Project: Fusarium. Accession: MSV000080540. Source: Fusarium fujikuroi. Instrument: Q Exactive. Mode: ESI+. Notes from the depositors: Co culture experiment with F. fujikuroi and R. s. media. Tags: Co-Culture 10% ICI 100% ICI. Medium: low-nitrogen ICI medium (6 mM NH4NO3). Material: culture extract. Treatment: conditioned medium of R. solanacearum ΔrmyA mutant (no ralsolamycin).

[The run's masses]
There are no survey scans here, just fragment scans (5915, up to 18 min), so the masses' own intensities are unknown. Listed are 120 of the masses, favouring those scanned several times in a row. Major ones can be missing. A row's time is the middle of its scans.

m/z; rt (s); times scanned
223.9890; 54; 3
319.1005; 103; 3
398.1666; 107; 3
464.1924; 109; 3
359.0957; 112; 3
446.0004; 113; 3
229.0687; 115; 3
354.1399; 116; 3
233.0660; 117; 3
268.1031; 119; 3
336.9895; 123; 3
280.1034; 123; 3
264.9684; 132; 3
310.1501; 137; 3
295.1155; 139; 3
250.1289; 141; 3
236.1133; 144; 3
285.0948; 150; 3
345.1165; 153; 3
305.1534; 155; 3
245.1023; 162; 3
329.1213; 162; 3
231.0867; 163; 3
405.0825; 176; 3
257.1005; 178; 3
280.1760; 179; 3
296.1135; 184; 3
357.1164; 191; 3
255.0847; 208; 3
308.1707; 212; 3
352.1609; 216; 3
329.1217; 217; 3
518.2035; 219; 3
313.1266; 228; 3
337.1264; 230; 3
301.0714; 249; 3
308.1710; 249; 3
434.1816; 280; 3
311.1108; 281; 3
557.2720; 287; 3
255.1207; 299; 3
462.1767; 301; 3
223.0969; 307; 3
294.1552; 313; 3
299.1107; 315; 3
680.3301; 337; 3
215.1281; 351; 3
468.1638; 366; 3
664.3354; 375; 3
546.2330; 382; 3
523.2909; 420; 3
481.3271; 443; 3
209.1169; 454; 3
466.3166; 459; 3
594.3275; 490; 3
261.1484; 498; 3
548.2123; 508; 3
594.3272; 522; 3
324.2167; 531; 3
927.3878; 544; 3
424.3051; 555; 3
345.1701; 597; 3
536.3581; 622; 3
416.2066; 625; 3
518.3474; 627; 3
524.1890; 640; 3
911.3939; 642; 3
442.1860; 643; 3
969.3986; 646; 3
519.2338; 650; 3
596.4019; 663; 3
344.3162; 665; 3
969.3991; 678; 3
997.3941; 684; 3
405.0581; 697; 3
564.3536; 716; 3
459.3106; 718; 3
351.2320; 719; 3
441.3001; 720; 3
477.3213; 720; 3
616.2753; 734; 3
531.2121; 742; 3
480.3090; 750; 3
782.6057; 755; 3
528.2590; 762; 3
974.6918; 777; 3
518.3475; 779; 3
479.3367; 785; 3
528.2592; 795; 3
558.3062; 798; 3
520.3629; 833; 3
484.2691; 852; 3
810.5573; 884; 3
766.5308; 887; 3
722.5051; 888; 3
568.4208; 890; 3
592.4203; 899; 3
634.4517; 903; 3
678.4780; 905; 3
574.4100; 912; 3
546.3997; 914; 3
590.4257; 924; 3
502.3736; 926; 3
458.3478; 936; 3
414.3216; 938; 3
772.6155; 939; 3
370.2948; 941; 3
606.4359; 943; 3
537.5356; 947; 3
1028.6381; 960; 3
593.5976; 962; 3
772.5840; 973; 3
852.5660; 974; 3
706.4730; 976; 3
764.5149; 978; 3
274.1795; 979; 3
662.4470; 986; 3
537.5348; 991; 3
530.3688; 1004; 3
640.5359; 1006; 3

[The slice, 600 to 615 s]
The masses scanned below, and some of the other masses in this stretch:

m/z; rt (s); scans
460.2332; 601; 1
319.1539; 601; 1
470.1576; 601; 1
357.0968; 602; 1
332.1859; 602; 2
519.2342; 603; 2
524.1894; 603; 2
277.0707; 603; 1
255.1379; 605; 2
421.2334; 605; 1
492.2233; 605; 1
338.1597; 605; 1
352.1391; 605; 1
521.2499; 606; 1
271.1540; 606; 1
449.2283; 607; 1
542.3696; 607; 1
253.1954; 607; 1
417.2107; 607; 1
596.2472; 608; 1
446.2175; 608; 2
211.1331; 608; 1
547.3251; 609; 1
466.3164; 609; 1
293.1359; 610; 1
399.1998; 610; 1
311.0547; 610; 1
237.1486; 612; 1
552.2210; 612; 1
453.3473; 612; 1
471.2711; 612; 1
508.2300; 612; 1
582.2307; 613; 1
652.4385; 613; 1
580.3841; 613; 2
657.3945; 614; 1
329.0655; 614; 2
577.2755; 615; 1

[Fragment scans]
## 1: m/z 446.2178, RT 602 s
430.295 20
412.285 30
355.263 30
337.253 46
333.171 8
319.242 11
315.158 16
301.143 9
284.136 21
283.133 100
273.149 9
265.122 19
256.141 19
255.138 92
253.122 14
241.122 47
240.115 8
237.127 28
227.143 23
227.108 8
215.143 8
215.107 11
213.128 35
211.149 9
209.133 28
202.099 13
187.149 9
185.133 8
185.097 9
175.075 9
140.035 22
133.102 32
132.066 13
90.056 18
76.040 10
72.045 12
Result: Best ion formula, uncertain: C24H32NO7+. (p = 0.80).
Assigned peaks: 72.045 C3H6NO+; 76.040 C2H6NO2+; 90.056 C3H8NO2+; 132.066 C5H10NO3+; 133.102 C10H13+; 140.035 C6H6NO3+; 175.075 C11H11O2+; 185.097 C13H13O+; 185.133 C14H17+; 187.149 C14H19+; 202.099 C13H14O2+•; 209.133 C16H17+; 211.149 C16H19+; 213.128 C15H17O+; 215.107 C14H15O2+; 215.143 C15H19O+; 227.108 C15H15O2+; 227.143 C16H19O+; 237.127 C17H17O+; 241.122 C16H17O2+; 253.122 C17H17O2+; 255.138 C17H19O2+; 265.122 C18H17O2+; 273.149 C17H21O3+; 283.133 C18H19O3+; 333.171 C19H25O5+

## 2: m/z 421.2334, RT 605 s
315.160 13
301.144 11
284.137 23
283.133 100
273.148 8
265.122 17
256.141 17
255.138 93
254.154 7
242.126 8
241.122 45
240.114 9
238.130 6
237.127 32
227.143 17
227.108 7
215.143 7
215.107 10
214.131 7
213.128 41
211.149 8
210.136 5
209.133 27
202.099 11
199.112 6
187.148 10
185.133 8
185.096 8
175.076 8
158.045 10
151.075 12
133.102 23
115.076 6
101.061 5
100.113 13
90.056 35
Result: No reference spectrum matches. No formula scored well. By mass alone: 133.102 C10H13+, 115.076 C6H11O2+, 101.061 C5H9O2+, 100.113 C6H14N+, 90.056 C3H8NO2+.

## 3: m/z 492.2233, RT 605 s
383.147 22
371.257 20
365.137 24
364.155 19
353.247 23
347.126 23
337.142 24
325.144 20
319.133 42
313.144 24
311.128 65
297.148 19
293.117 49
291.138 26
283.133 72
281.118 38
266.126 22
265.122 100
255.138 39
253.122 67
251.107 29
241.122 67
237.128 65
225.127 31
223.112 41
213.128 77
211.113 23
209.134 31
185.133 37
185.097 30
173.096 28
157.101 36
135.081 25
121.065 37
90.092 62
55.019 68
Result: Best ion formula, uncertain: C25H34NO9+. This ion alone may not settle the call. (p = 0.79).
Assigned peaks: 55.019 C3H3O+; 90.092 C4H12NO+; 121.065 C8H9O+; 135.081 C9H11O+; 157.101 C12H13+; 173.096 C12H13O+; 185.097 C13H13O+; 185.133 C14H17+; 209.134 C16H17+; 211.113 C15H15O+; 213.128 C15H17O+; 223.112 C16H15O+; 225.127 C16H17O+; 237.128 C17H17O+; 241.122 C16H17O2+; 251.107 C17H15O2+; 253.122 C17H17O2+; 265.122 C18H17O2+; 281.118 C18H17O3+; 283.133 C18H19O3+; 311.128 C19H19O4+; 313.144 C19H21O4+; 325.144 C20H21O4+; 364.155 C22H22NO4+

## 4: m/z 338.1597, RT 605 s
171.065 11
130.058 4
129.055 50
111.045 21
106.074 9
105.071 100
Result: Ion C17H24NO6+, likely [M+NH4]+ of C17H20O6; structure open. (p = 0.85).
Assigned peaks: 105.071 C8H9+; 111.045 C6H7O2+; 129.055 C6H9O3+; 171.065 C8H11O4+

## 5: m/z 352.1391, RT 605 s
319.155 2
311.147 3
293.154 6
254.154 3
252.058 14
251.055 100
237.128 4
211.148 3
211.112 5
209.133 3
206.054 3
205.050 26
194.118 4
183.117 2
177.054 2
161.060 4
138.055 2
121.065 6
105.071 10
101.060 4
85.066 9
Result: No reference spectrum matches. Candidate ion formulas, none certain: C17H22NO7+ 0.68. Under C17H22NO7+: fragments: 251.055 C12H11O6+, 211.112 C15H15O+, 205.050 C11H9O4+, 161.060 C10H9O2+, 121.065 C8H9O+, 105.071 C8H9+, 85.066 C5H9O+.

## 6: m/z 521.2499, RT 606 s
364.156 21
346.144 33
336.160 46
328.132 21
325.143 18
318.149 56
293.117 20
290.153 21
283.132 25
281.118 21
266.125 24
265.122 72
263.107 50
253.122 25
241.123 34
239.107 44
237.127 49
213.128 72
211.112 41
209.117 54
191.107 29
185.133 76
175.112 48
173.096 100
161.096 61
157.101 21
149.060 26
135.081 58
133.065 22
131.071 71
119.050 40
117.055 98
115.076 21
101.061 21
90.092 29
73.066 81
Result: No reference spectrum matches. No formula scored well. By mass alone: 157.101 C12H13+, 135.081 C9H11O+, 131.071 C6H11O3+, 117.055 C5H9O3+, 115.076 C6H11O2+, 101.061 C5H9O2+, 90.092 C4H12NO+.

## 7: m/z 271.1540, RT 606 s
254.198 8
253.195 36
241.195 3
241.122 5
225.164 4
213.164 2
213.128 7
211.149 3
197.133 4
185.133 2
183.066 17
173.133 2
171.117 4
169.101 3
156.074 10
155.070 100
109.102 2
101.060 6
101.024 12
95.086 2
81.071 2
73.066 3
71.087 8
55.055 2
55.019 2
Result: Best ion formula, uncertain: C14H23O5+. (p = 0.51).
Assigned peaks: 71.087 C5H11+; 101.024 C4H5O3+; 101.060 C5H9O2+; 155.070 C8H11O3+; 183.066 C9H11O4+ loss of C5H12O

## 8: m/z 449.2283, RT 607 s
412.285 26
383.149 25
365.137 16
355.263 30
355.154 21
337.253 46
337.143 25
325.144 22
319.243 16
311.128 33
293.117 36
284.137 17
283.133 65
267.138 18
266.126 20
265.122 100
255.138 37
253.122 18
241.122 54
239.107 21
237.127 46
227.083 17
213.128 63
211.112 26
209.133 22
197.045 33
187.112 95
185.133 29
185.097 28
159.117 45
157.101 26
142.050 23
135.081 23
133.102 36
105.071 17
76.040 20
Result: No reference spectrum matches. No formula scored well. By mass alone: 159.117 C12H15+, 157.101 C12H13+, 142.050 C6H8NO3+, 135.081 C9H11O+, 133.102 C10H13+, 105.071 C8H9+.

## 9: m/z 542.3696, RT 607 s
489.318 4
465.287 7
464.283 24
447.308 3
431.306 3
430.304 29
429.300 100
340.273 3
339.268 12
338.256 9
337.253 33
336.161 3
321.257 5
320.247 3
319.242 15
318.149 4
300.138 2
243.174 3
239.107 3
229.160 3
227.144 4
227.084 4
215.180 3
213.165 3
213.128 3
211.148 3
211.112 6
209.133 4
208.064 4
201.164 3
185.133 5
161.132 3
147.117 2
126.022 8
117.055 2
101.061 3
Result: Ion C29H52NO8+, likely [M+NH4]+ of C29H48O8; structure open.

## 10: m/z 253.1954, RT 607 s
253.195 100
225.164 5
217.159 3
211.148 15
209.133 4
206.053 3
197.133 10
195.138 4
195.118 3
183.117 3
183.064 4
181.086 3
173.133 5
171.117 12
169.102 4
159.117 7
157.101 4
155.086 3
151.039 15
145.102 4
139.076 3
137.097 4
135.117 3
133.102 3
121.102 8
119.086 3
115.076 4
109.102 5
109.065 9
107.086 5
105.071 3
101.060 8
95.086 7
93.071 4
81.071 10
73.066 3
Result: Best ion formula, uncertain: C19H25+. This scan alone may not settle the call. (p = 0.89).
Assigned peaks: 81.071 C6H9+; 93.071 C7H9+; 95.086 C7H11+; 105.071 C8H9+; 107.086 C8H11+; 109.102 C8H13+; 119.086 C9H11+; 121.102 C9H13+; 133.102 C10H13+; 135.117 C10H15+; 145.102 C11H13+; 155.086 C12H11+ loss of C7H14; 157.101 C12H13+ loss of C7H12; 159.117 C12H15+ loss of C7H10; 169.102 C13H13+ loss of C6H12; 171.117 C13H15+ loss of C6H10; 173.133 C13H17+ loss of C6H8; 183.117 C14H15+ loss of C5H10; 195.118 C15H15+ loss of C4H10; 197.133 C15H17+ loss of C4H8; 209.133 C16H17+ loss of C3H8; 211.148 C16H19+ loss of C3H6; 225.164 C17H21+ loss of C2H4; 253.195 C19H25+ precursor

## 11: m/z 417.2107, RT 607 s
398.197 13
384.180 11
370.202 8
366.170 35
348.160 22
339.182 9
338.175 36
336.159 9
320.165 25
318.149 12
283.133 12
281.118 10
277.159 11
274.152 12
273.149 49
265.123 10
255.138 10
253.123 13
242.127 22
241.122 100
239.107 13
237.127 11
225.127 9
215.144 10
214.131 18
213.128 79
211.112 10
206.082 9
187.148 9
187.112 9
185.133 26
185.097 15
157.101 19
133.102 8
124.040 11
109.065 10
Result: Likely calcium adduct ion: CaC18H37N2O4S+. (p = 0.62)

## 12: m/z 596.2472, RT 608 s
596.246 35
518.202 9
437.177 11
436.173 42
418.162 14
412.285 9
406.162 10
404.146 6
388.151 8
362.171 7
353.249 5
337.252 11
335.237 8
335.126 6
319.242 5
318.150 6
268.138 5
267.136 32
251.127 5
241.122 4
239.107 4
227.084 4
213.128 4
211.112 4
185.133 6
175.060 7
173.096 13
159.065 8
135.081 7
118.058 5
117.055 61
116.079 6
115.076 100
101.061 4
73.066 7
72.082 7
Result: Ion C30H39NNaO10+, likely [M+Na]+ of C30H39NO10; structure open. This ion alone may not settle the call. (p = 0.76).
Assigned peaks: 72.082 C4H10N+; 73.066 C4H9O+; 101.061 C5H9O2+; 115.076 C6H11O2+; 117.055 C5H9O3+; 135.081 C9H11O+; 159.065 C7H11O4+; 173.096 C12H13O+; 175.060 C7H11O5+; 185.133 C14H17+; 213.128 C15H17O+; 251.127 C12H20NaO4+; 267.136 C16H20NaO2+; 318.150 C21H20NO2+; 319.242 C24H31+; 335.126 C19H20NaO4+; 337.252 C22H34NaO+; 353.249 C24H33O2+; 406.162 C22H25NNaO5+; 436.173 C23H27NNaO6+; 518.202 C24H33NNaO10+ loss of C6H6; 596.246 C30H39NNaO10+ precursor

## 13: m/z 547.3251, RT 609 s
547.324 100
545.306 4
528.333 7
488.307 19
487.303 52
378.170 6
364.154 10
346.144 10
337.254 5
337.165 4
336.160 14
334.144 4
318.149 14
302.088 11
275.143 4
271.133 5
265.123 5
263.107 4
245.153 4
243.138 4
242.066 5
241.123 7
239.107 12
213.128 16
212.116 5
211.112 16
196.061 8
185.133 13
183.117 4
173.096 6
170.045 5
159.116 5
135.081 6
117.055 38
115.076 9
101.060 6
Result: Appears at about the same time as scan 9, and the two masses fit one molecule, C29H48O8, as [M+NH4]+ there and [M+Na]+ here. So this ion is probably C29H48NaO8+.
Assigned peaks: 101.060 C5H9O2+; 115.076 C6H11O2+; 117.055 C5H9O3+; 135.081 C9H11O+; 159.116 C12H15+; 173.096 C12H13O+; 183.117 C14H15+; 185.133 C14H17+; 211.112 C15H15O+; 213.128 C15H17O+; 239.107 C16H15O2+; 241.123 C16H17O2+; 243.138 C16H19O2+; 245.153 C14H22NaO2+; 263.107 C18H15O2+; 265.123 C18H17O2+; 271.133 C17H19O3+; 275.143 C20H19O+; 487.303 C27H44NaO6+ loss of C2H4O2; 547.324 C29H48NaO8+ precursor

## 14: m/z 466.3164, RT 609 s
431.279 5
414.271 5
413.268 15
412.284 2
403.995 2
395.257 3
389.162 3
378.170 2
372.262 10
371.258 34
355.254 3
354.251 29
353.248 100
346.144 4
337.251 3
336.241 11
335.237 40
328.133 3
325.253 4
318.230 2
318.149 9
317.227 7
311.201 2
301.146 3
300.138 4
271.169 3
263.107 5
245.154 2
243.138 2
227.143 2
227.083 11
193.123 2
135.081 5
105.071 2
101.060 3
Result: Ion C26H44NO6+, likely [M+NH4]+ of C26H40O6; structure open. (p = 0.82). Class: Steroids and steroid derivatives.
Assigned peaks: 135.081 C9H11O+; 317.227 C24H29+; 335.237 C24H31O+; 353.248 C24H33O2+; 371.258 C24H35O3+

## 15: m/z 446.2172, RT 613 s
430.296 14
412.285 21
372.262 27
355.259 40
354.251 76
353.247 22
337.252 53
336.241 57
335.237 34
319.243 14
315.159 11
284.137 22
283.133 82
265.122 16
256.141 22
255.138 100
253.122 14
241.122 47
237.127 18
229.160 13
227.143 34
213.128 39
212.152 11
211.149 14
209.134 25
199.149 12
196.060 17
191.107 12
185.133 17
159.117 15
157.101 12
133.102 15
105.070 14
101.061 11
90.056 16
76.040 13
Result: Best ion formula, uncertain: C24H32NO7+. (p = 0.80).
Assigned peaks: 76.040 C2H6NO2+; 90.056 C3H8NO2+; 101.061 C5H9O2+; 105.070 C8H9+; 133.102 C10H13+; 157.101 C12H13+; 159.117 C12H15+; 185.133 C14H17+; 191.107 C12H15O2+; 196.060 C9H10NO4+; 199.149 C15H19+; 209.134 C16H17+; 211.149 C16H19+; 213.128 C15H17O+; 227.143 C16H19O+; 229.160 C16H21O+; 241.122 C16H17O2+; 253.122 C17H17O2+; 255.138 C17H19O2+; 265.122 C18H17O2+; 283.133 C18H19O3+; 315.159 C19H23O4+

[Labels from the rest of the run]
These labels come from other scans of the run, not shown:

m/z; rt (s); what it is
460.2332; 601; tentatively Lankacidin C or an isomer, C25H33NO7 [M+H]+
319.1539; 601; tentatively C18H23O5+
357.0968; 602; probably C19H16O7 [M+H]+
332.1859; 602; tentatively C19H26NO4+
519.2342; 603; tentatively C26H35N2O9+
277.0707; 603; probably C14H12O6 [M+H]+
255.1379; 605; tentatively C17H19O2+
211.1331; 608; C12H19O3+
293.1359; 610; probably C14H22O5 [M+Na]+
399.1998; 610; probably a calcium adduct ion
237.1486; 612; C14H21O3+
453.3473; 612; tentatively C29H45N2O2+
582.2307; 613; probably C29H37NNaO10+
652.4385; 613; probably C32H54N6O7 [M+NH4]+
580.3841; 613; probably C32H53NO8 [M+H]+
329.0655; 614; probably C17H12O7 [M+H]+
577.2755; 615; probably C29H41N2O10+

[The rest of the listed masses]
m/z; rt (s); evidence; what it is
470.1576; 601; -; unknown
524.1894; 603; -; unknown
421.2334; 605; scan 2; unknown
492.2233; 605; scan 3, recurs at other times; tentatively C25H34NO9+ (perhaps background, or a peak's tail)
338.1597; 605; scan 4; probably C17H20O6 [M+NH4]+
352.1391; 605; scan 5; unknown
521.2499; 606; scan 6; unknown
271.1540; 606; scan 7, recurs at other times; tentatively C14H23O5+ (perhaps background, or a peak's tail)
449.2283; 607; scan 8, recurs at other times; unknown (perhaps background, or a peak's tail)
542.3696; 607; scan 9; probably C29H48O8 [M+NH4]+
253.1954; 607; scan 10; tentatively C19H25+
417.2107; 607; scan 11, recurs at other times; probably a calcium adduct ion (perhaps background, or a peak's tail)
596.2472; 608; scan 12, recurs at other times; probably C30H39NO10 [M+Na]+ (perhaps background, or a peak's tail)
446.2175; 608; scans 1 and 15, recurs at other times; tentatively C24H32NO7+ (perhaps background, or a peak's tail)
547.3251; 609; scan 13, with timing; probably [M+Na]+ of the molecule that gives 542.3696 (C29H48O8)
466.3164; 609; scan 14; probably C26H40O6 [M+NH4]+
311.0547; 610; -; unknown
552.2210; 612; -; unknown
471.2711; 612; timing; probably [M+Na]+ of the molecule that gives 466.3164 (C26H40O6)
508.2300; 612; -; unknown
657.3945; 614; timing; probably [M+Na]+ of the molecule that gives 652.4385 (C32H54N6O7)

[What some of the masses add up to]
- At 607 s, 2 masses probably come from one molecule, C29H48O8: 542.3696 [M+NH4]+ and 547.3251 [M+Na]+.
- At 609 s, 2 masses probably come from one molecule, C26H40O6: 466.3164 [M+NH4]+ and 471.2711 [M+Na]+.
- At 613 s, 2 masses probably come from one molecule, C32H54N6O7: 652.4385 [M+NH4]+ and 657.3945 [M+Na]+.